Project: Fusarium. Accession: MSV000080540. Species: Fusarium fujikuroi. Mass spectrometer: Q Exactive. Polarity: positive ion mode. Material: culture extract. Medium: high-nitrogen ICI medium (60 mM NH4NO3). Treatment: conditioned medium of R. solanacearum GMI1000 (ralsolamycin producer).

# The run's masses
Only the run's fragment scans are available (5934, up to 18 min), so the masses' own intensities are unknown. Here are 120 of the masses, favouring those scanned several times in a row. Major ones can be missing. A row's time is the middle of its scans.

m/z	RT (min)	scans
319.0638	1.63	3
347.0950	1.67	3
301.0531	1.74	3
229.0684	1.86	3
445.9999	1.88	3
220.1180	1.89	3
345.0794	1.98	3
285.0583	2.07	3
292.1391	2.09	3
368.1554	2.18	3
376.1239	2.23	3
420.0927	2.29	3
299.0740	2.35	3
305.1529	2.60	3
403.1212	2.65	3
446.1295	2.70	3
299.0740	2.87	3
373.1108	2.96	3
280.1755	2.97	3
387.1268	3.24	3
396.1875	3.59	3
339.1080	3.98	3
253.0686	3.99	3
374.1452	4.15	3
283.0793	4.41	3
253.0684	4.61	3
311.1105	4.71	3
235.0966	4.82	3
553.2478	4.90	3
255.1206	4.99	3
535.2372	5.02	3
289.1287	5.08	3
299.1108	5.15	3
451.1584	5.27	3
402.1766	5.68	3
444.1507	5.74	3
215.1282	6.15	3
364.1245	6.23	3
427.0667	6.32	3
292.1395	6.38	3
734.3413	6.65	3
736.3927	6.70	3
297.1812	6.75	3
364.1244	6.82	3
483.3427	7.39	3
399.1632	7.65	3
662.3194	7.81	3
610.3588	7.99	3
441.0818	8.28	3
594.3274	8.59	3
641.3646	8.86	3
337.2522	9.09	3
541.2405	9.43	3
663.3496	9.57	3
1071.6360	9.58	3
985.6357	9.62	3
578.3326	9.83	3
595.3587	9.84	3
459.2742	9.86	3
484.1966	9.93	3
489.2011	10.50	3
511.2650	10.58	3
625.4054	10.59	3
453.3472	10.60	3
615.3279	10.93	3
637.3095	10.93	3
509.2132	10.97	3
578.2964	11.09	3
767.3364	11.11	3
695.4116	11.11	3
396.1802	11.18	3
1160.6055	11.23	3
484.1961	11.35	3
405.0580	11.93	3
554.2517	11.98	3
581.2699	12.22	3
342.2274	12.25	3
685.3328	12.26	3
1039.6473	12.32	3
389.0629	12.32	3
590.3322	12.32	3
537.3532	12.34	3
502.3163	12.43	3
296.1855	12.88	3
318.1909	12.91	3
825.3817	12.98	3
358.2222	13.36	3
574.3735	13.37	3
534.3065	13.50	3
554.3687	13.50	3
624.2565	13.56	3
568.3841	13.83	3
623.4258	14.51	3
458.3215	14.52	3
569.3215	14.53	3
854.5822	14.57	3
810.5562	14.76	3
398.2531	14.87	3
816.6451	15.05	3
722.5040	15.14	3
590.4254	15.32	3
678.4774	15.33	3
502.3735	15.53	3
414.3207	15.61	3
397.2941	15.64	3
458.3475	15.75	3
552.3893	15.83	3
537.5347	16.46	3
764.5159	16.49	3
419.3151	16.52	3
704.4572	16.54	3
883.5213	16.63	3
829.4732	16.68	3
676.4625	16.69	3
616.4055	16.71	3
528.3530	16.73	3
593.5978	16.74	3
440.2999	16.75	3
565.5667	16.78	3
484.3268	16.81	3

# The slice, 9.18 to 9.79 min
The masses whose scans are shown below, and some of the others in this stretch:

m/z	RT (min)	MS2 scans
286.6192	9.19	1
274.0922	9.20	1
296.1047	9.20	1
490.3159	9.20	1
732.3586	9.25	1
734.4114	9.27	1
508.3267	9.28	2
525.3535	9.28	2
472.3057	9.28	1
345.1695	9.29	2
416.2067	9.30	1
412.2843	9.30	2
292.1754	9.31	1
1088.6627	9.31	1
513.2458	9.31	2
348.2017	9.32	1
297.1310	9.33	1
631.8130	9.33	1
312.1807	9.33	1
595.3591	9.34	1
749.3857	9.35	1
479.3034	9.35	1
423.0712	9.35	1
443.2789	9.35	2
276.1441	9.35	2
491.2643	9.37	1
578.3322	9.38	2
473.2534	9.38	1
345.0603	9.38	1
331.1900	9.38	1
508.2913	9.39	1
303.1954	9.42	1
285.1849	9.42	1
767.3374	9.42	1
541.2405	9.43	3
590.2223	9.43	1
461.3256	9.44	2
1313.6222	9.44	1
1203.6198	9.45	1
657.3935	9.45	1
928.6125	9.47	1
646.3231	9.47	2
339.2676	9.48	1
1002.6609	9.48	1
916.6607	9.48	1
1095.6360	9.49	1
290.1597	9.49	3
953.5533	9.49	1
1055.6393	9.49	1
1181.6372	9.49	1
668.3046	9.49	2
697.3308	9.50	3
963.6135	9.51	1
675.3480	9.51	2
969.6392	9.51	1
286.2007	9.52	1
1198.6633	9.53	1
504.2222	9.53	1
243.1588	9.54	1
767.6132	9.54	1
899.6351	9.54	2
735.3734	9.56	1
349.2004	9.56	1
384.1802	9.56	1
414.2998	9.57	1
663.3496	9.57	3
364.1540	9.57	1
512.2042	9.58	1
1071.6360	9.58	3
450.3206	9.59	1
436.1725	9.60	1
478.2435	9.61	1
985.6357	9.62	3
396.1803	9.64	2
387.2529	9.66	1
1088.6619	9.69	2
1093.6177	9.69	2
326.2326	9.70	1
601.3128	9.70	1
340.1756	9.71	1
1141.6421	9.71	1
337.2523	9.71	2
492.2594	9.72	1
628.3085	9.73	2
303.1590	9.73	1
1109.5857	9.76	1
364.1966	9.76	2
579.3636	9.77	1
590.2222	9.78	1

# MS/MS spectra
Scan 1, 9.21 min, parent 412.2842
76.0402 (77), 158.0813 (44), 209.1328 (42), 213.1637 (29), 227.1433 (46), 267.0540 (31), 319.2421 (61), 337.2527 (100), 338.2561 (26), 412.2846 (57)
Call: Composition C26H38NO3+; not identified further. Class: Steroids and steroid derivatives. Possibly formed in the source.
Peaks: 412.2846 = precursor | 337.2527 = C24H33O+ (C2H5NO2 lost) | 319.2421 = C24H31+ (C2H7NO3 lost) | 227.1433 = C16H19O+ | 213.1637 = C16H21+ | 209.1328 = C16H17+ | 158.0813 = C7H12NO3+ | 76.0402 = C2H6NO2+

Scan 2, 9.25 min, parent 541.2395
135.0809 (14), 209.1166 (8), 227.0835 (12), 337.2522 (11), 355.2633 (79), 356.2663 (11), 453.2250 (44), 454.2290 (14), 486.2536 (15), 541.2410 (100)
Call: Likely formula C28H38O9 ([M+Na]+, ion C28H38NaO9+).
Peaks: 541.2410 = precursor | 453.2250 = C25H34NaO6+ (C3H4O3 lost) | 337.2522 = C22H34NaO+ | 135.0809 = C9H11O+

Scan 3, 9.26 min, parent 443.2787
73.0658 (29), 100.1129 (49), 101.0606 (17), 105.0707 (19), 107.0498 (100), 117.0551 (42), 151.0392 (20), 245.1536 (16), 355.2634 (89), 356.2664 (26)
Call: Small ions: 117.0551 C5H9O3+, 107.0498 C7H7O+, 105.0707 C8H9+, 101.0606 C5H9O2+, 100.1129 C6H14N+.

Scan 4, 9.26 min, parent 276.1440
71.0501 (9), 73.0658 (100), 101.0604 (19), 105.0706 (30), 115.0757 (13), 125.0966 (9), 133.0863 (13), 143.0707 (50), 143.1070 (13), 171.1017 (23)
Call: Likely formula C12H18O6 ([M+NH4]+, ion C12H22NO6+).
Peaks: 171.1017 = C9H15O3+ | 143.1070 = C8H15O2+ | 133.0863 = C6H13O3+ | 125.0966 = C8H13O+ | 115.0757 = C6H11O2+ | 105.0706 = C8H9+ | 101.0604 = C5H9O2+ | 73.0658 = C4H9O+ | 71.0501 = C4H7O+

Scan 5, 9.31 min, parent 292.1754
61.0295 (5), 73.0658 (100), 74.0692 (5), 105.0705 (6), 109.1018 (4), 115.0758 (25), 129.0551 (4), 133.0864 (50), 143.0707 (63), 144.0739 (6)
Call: Likely formula C13H22O6 ([M+NH4]+, ion C13H26NO6+). Class: Carboxylic acids and derivatives.
Peaks: 133.0864 = C6H13O3+ | 129.0551 = C6H9O3+ | 115.0758 = C6H11O2+ | 109.1018 = C8H13+ | 105.0705 = C8H9+ | 73.0658 = C4H9O+ | 61.0295 = C2H5O2+

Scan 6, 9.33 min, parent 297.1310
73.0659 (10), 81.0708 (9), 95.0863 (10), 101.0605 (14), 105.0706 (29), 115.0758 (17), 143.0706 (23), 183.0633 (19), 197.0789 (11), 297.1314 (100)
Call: Elutes with scan 5, and together they fit one molecule, C13H22O6, as [M+NH4]+ there and [M+Na]+ here. Going by this scan only: Small ions: 115.0758 C6H11O2+, 105.0706 C8H9+, 101.0605 C5H9O2+, 95.0863 C7H11+, 81.0708 C6H9+.

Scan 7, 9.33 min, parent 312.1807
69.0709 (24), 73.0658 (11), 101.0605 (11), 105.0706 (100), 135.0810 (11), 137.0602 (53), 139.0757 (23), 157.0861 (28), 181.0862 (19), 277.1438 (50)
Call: Likely formula C16H22O5 ([M+NH4]+, ion C16H26NO5+).
Peaks: 277.1438 = C16H21O4+ (H2O + NH3 lost) | 181.0862 = C10H13O3+ | 157.0861 = C8H13O3+ | 139.0757 = C8H11O2+ | 137.0602 = C8H9O2+ | 135.0810 = C9H11O+ | 105.0706 = C8H9+ | 101.0605 = C5H9O2+ | 73.0658 = C4H9O+ | 69.0709 = C5H9+

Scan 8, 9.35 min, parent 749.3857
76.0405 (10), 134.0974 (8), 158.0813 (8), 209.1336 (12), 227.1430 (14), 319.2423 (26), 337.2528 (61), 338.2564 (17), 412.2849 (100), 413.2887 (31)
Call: Formula candidates: C38H57N2O13+ 0.12. Small ions: 134.0974 C9H12N+.

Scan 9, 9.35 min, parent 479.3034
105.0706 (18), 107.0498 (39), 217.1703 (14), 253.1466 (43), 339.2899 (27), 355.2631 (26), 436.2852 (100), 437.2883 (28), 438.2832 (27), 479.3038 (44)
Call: Small ions: 107.0498 C7H7O+, 105.0706 C8H9+.

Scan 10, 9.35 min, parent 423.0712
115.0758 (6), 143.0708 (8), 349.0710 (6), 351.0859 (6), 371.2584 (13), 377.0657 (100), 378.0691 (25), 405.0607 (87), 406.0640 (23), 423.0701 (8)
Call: Likely formula C22H14O9 ([M+H]+, ion C22H15O9+).
Peaks: 423.0701 = precursor | 405.0607 = C22H13O8+ (H2O lost) | 377.0657 = C21H13O7+ (CH2O2 lost) | 351.0859 = C20H15O6+ (C2O3 lost) | 349.0710 = C20H13O6+ (C2H2O3 lost)

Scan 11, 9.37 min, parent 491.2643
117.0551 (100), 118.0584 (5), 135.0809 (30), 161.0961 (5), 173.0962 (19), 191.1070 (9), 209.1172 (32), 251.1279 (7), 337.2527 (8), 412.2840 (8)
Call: Likely formula C27H38O8 ([M+H]+, ion C27H39O8+). Class: Benzene and substituted derivatives.
Peaks: 337.2527 = C24H33O+ | 251.1279 = C14H19O4+ | 209.1172 = C12H17O3+ | 191.1070 = C12H15O2+ | 173.0962 = C12H13O+ | 161.0961 = C11H13O+ | 135.0809 = C9H11O+ | 117.0551 = C5H9O3+

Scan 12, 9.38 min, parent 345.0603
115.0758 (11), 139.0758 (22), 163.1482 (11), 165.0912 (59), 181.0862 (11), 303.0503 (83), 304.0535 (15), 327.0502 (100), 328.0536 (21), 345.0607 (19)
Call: Composition C17H13O8+; not identified further.
Peaks: 345.0607 = precursor | 327.0502 = C17H11O7+ (H2O lost) | 303.0503 = C15H11O7+ (C2H2O lost)

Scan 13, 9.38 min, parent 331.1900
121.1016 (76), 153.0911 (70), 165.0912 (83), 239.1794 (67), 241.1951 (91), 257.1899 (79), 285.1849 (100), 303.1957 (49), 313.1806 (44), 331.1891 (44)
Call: Composition C20H27O4+; not identified further.
Peaks: 331.1891 = precursor | 313.1806 = C20H25O3+ (H2O lost) | 303.1957 = C19H27O3+ (CO lost) | 285.1849 = C19H25O2+ (CH2O2 lost) | 257.1899 = C18H25O+ (C2H2O3 lost) | 241.1951 = C18H25+ (C2H2O4 lost) | 239.1794 = C18H23+ (C2H4O4 lost) | 165.0912 = C10H13O2+ | 153.0911 = C9H13O2+ | 121.1016 = C9H13+

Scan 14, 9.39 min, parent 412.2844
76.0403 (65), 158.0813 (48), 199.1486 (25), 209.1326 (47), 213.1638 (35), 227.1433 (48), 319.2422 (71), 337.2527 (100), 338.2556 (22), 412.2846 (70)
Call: Composition C26H38NO3+; not identified further. Class: Steroids and steroid derivatives. Possibly formed in the source.
Peaks: 412.2846 = precursor | 337.2527 = C24H33O+ (C2H5NO2 lost) | 319.2422 = C24H31+ (C2H7NO3 lost) | 227.1433 = C16H19O+ | 213.1638 = C16H21+ | 209.1326 = C16H17+ | 199.1486 = C15H19+ | 158.0813 = C7H12NO3+ | 76.0403 = C2H6NO2+

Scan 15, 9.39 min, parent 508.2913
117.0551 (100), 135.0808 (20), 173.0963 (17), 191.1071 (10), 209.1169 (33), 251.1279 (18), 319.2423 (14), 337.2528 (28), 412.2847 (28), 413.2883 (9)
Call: Elutes with scan 11, and the two masses fit one molecule, C27H38O8, as [M+H]+ there and [M+NH4]+ here. The ion is then C27H42NO8+.
Peaks: 412.2847 = C26H38NO3+ (CH4O5 lost) | 337.2528 = C24H33O+ | 319.2423 = C24H31+ | 251.1279 = C14H19O4+ | 191.1071 = C12H15O2+ | 173.0963 = C12H13O+ | 135.0808 = C9H11O+ | 117.0551 = C5H9O3+

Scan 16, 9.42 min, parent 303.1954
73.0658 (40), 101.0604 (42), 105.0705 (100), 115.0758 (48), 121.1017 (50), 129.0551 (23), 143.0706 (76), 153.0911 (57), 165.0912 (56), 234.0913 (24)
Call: Composition C19H27O3+; not identified further.
Peaks: 165.0912 = C10H13O2+ | 153.0911 = C9H13O2+ | 129.0551 = C6H9O3+ | 121.1017 = C9H13+ | 115.0758 = C6H11O2+ | 105.0705 = C8H9+ | 101.0604 = C5H9O2+ | 73.0658 = C4H9O+

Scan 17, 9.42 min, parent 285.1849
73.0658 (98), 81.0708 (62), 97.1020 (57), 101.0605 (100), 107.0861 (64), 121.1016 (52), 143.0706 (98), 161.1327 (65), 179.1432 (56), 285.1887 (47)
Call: Composition C19H25O2+; not identified further.
Peaks: 285.1887 = precursor | 179.1432 = C12H19O+ | 161.1327 = C12H17+ | 121.1016 = C9H13+ | 107.0861 = C8H11+ | 101.0605 = C5H9O2+ | 97.1020 = C7H13+ | 81.0708 = C6H9+ | 73.0658 = C4H9O+

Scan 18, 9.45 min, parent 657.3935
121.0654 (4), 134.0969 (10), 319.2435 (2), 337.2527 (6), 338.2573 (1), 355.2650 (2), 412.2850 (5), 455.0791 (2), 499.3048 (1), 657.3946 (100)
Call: Likely formula C32H54N6O7 ([M+Na]+, ion C32H54N6NaO7+). Class: Carboxylic acids and derivatives. Another ion of the same compound would help confirm this.
Peaks: 657.3946 = precursor | 355.2650 = C24H35O2+ | 319.2435 = C24H31+ | 134.0969 = C9H12N+ | 121.0654 = C8H9O+

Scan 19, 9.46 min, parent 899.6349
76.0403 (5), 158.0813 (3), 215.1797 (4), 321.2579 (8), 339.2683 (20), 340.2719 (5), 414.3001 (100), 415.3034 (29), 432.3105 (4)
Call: Composition C52H87N2O10+; not identified further. Class: Steroids and steroid derivatives.
Peaks: 414.3001 = C26H40NO3+ | 339.2683 = C24H35O+ | 321.2579 = C24H33+ | 76.0403 = C2H6NO2+

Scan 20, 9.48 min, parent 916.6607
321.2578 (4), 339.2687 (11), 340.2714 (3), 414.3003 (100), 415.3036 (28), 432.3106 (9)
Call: Composition C52H90N3O10+; not identified further. Another ion of the same compound would help confirm this.
Peaks: 432.3106 = C26H42NO4+ | 414.3003 = C26H40NO3+ | 339.2687 = C24H35O+

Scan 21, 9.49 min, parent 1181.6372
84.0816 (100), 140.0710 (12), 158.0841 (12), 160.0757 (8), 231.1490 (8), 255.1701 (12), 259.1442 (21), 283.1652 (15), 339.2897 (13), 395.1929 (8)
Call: Small ions: 140.0710 C7H10NO2+, 84.0816 C5H10N+. Possible markers: 84.0816 (lysine or pipecolate immonium).

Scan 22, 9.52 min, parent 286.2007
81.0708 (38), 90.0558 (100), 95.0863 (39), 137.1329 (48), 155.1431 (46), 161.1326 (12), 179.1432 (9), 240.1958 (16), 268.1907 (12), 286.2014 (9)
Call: Composition C15H28NO4+; not identified further. Class: Carboxylic acids and derivatives.
Peaks: 286.2014 = precursor | 268.1907 = C15H26NO3+ (H2O lost) | 240.1958 = C14H26NO2+ (CH2O2 lost) | 179.1432 = C12H19O+ | 161.1326 = C12H17+ | 155.1431 = C10H19O+ | 137.1329 = C10H17+ | 95.0863 = C7H11+ | 90.0558 = C3H8NO2+ | 81.0708 = C6H9+

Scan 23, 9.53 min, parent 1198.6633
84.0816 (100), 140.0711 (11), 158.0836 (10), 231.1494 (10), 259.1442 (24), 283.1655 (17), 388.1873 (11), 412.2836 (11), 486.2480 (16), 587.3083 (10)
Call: Small ions: 140.0711 C7H10NO2+, 84.0816 C5H10N+. Possible markers: 84.0816 (lysine or pipecolate immonium).

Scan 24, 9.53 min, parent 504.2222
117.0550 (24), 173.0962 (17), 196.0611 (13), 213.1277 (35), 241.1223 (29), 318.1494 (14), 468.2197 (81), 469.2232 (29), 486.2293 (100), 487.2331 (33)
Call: Small ions: 117.0550 C5H9O3+.

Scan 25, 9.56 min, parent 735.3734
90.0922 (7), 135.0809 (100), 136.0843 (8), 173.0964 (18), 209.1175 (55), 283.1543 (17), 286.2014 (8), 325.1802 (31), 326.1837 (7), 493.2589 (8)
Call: Small ions: 135.0809 C9H11O+, 90.0922 C4H12NO+.

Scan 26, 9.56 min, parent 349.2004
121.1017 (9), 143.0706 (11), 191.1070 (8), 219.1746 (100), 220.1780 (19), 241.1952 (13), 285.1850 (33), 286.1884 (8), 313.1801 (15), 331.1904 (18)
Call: Composition C20H29O5+; not identified further.
Peaks: 331.1904 = C20H27O4+ (H2O lost) | 313.1801 = C20H25O3+ (2 H2O lost) | 285.1850 = C19H25O2+ (CH2O2 + H2O lost) | 241.1952 = C18H25+ | 219.1746 = C15H23O+ | 191.1070 = C12H15O2+ | 121.1017 = C9H13+

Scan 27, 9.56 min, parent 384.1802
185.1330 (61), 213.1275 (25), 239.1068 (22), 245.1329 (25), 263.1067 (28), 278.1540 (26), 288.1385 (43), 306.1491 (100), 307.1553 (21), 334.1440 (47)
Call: Composition C22H26NO5+; not identified further.
Peaks: 334.1440 = C21H20NO3+ | 306.1491 = C20H20NO2+ (C2H6O3 lost) | 288.1385 = C20H18NO+ | 278.1540 = C19H20NO+ | 263.1067 = C18H15O2+ | 245.1329 = C19H17+ | 239.1068 = C16H15O2+ | 213.1275 = C15H17O+ | 185.1330 = C14H17+

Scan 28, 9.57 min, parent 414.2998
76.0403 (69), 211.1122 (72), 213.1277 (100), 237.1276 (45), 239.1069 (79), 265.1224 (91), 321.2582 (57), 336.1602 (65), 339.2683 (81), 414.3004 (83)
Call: Composition C26H40NO3+; not identified further. Possibly formed in the source.
Peaks: 414.3004 = precursor | 339.2683 = C24H35O+ (C2H5NO2 lost) | 321.2582 = C24H33+ (C2H7NO3 lost) | 213.1277 = C15H17O+ | 211.1122 = C15H15O+ | 76.0403 = C2H6NO2+

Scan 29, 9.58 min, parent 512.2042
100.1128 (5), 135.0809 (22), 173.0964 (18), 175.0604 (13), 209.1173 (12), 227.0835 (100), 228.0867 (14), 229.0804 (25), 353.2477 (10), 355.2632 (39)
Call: Small ions: 135.0809 C9H11O+, 100.1128 C6H14N+.

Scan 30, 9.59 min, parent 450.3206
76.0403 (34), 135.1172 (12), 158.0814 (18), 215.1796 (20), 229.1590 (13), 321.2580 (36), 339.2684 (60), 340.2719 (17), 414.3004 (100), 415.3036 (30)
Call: Composition C26H44NO5+; not identified further. Class: Steroids and steroid derivatives. Possibly formed in the source.
Peaks: 414.3004 = C26H40NO3+ (2 H2O lost) | 339.2684 = C24H35O+ | 321.2580 = C24H33+ | 229.1590 = C16H21O+ | 215.1796 = C16H23+ | 158.0814 = C7H12NO3+ | 135.1172 = C10H15+ | 76.0403 = C2H6NO2+

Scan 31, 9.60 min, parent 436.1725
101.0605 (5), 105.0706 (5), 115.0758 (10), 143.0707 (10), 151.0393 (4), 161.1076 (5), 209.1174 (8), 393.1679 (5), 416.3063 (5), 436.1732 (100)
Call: Ion formula probably C23H27NNaO6+. This scan alone may not settle the call.
Peaks: 436.1732 = precursor | 393.1679 = C22H26NaO5+ (HNCO lost) | 209.1174 = C12H17O3+ | 151.0393 = C8H7O3+ | 115.0758 = C6H11O2+ | 105.0706 = C8H9+ | 101.0605 = C5H9O2+

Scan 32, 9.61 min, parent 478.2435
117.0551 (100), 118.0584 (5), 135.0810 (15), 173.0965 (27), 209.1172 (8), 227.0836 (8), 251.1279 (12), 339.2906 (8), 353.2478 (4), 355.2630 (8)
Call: Likely formula C25H32O8 ([M+NH4]+, ion C25H36NO8+). Class: Benzene and substituted derivatives.
Peaks: 353.2478 = C24H33O2+ | 251.1279 = C14H19O4+ | 209.1172 = C12H17O3+ | 173.0965 = C12H13O+ | 135.0810 = C9H11O+ | 117.0551 = C5H9O3+
Chance of each structure for C25H32O8 [M+NH4]+: CC(=O)OCC(O)COc1ccc(C(C)(C)c2ccc(OCC(O)COC(C)=O)cc2)cc1, p=0.48 | CC(=O)OCC(O)COc1ccc(C(C)(C)c2ccc(OCC(CO)OC(C)=O)cc2)cc1, p=0.11 | not listed, p=0.41

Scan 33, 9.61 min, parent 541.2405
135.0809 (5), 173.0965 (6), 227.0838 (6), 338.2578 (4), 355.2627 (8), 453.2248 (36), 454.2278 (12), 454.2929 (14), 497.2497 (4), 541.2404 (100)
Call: Composition C28H38NaO9+; not identified further.
Peaks: 541.2404 = precursor | 453.2248 = C25H34NaO6+ (C3H4O3 lost) | 338.2578 = C22H35NaO+• | 173.0965 = C12H13O+ | 135.0809 = C9H11O+

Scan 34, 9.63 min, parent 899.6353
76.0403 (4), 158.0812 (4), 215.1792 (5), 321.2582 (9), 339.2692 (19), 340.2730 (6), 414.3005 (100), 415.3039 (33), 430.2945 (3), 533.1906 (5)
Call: Composition C52H87N2O10+; not identified further. Class: Steroids and steroid derivatives.
Peaks: 414.3005 = C26H40NO3+ | 339.2692 = C24H35O+ | 321.2582 = C24H33+ | 215.1792 = C16H23+

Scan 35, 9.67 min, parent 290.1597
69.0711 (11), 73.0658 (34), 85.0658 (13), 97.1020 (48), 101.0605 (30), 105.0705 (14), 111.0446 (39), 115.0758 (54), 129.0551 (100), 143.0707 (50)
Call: Likely formula C13H20O6 ([M+NH4]+, ion C13H24NO6+).
Peaks: 129.0551 = C6H9O3+ | 115.0758 = C6H11O2+ | 111.0446 = C6H7O2+ | 105.0705 = C8H9+ | 101.0605 = C5H9O2+ | 97.1020 = C7H13+ | 85.0658 = C5H9O+ | 73.0658 = C4H9O+ | 69.0711 = C5H9+

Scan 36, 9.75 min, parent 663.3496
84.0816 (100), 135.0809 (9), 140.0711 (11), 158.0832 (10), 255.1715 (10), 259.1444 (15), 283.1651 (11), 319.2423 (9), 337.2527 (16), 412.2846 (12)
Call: Ion formula probably C35H47N6O7+.
Peaks: 337.2527 = C24H33O+ | 319.2423 = C24H31+ | 259.1444 = C15H19N2O2+ | 255.1715 = C13H23N2O3+ | 140.0711 = C7H10NO2+ | 135.0809 = C9H11O+ | 84.0816 = C5H10N+

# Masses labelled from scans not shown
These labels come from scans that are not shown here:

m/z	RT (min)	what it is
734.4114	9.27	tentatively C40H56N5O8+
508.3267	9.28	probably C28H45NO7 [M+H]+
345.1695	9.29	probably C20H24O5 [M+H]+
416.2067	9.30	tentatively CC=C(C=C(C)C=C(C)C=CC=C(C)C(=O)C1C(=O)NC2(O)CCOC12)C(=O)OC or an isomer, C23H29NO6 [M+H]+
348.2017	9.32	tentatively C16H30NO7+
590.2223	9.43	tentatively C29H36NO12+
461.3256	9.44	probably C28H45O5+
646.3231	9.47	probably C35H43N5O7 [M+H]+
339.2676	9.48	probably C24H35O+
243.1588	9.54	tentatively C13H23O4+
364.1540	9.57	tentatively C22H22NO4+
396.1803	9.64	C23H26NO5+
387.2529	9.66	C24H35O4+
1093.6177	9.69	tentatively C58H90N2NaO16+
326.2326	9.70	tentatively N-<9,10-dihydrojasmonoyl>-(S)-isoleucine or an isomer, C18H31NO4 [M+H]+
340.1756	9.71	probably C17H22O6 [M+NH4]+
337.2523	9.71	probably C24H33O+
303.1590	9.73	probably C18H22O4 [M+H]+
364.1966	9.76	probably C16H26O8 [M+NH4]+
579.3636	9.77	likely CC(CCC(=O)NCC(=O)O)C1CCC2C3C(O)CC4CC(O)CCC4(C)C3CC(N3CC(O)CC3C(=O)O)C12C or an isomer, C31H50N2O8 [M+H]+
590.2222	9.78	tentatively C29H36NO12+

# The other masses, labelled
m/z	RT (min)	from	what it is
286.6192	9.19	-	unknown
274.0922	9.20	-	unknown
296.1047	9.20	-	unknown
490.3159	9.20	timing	probably [M+H-H2O]+ of the molecule that gives 508.3267 (C28H45NO7)
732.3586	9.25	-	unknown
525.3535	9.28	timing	probably [M+NH4]+ of the molecule that gives 508.3267 (C28H45NO7)
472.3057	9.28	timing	probably [M+H-2H2O]+ of the molecule that gives 508.3267 (C28H45NO7)
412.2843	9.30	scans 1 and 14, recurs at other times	C26H38NO3+ (perhaps background, or a peak's tail)
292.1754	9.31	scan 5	probably C13H22O6 [M+NH4]+
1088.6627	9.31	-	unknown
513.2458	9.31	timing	probably [M+Na]+ of the molecule that gives 491.2643 (C27H38O8)
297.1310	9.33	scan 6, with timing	probably [M+Na]+ of the molecule that gives 292.1754 (C13H22O6)
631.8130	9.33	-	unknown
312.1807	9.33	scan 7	probably C16H22O5 [M+NH4]+
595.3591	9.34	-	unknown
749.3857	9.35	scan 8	unknown
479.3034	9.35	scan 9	unknown
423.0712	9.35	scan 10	probably C22H14O9 [M+H]+
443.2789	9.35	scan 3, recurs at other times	unknown (perhaps background, or a peak's tail)
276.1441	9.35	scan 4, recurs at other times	probably C12H18O6 [M+NH4]+ (perhaps background, or a peak's tail)
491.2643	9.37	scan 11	probably C27H38O8 [M+H]+
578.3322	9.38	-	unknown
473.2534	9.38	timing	probably [M+H-H2O]+ of the molecule that gives 491.2643 (C27H38O8)
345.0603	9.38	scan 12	C17H13O8+
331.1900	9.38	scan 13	C20H27O4+
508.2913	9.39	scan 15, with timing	probably [M+NH4]+ of the molecule that gives 491.2643 (C27H38O8)
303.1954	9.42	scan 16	C19H27O3+
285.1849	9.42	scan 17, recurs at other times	C19H25O2+ (perhaps background, or a peak's tail)
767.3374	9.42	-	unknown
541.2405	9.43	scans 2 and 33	probably C28H38O9 [M+Na]+
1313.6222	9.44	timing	probably [2M+Na]+ of the molecule that gives 646.3231 (C35H43N5O7)
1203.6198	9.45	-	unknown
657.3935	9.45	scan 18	probably C32H54N6O7 [M+Na]+
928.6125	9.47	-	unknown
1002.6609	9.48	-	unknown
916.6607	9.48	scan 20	probably C52H90N3O10+
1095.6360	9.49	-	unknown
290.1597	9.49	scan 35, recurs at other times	probably C13H20O6 [M+NH4]+ (perhaps background, or a peak's tail)
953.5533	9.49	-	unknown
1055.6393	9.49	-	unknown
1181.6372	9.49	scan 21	unknown
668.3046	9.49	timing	probably [M+Na]+ of the molecule that gives 646.3231 (C35H43N5O7)
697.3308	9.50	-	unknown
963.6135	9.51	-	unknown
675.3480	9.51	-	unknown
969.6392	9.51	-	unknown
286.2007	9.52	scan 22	C15H28NO4+
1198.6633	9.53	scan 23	unknown
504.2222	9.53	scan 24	unknown
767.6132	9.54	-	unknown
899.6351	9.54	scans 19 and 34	C52H87N2O10+
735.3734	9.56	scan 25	unknown
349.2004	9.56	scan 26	C20H29O5+
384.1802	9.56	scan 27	C22H26NO5+
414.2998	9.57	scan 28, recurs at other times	C26H40NO3+ (perhaps background, or a peak's tail)
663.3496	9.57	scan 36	tentatively C35H47N6O7+
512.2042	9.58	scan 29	unknown
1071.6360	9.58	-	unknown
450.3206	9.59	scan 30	C26H44NO5+
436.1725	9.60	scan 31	tentatively C23H27NNaO6+
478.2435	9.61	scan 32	probably C25H32O8 [M+NH4]+
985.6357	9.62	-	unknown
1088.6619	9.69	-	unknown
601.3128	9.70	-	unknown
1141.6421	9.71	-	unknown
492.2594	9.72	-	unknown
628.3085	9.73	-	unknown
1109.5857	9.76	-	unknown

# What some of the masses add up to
- At 9.28 min, 4 masses probably come from one molecule, C28H45NO7: 508.3267 [M+H]+, 525.3535 [M+NH4]+, 490.3159 [M+H-H2O]+ and 472.3057 [M+H-2H2O]+.
- At 9.31 min, 2 masses probably come from one molecule, C13H22O6: 292.1754 [M+NH4]+ and 297.1310 [M+Na]+.
- At 9.37 min, 4 masses probably come from one molecule, C27H38O8: 491.2643 [M+H]+, 513.2458 [M+Na]+, 508.2913 [M+NH4]+ and 473.2534 [M+H-H2O]+.
- At 9.47 min, 3 masses probably come from one molecule, C35H43N5O7: 646.3231 [M+H]+, 668.3046 [M+Na]+ and 1313.6222 [2M+Na]+.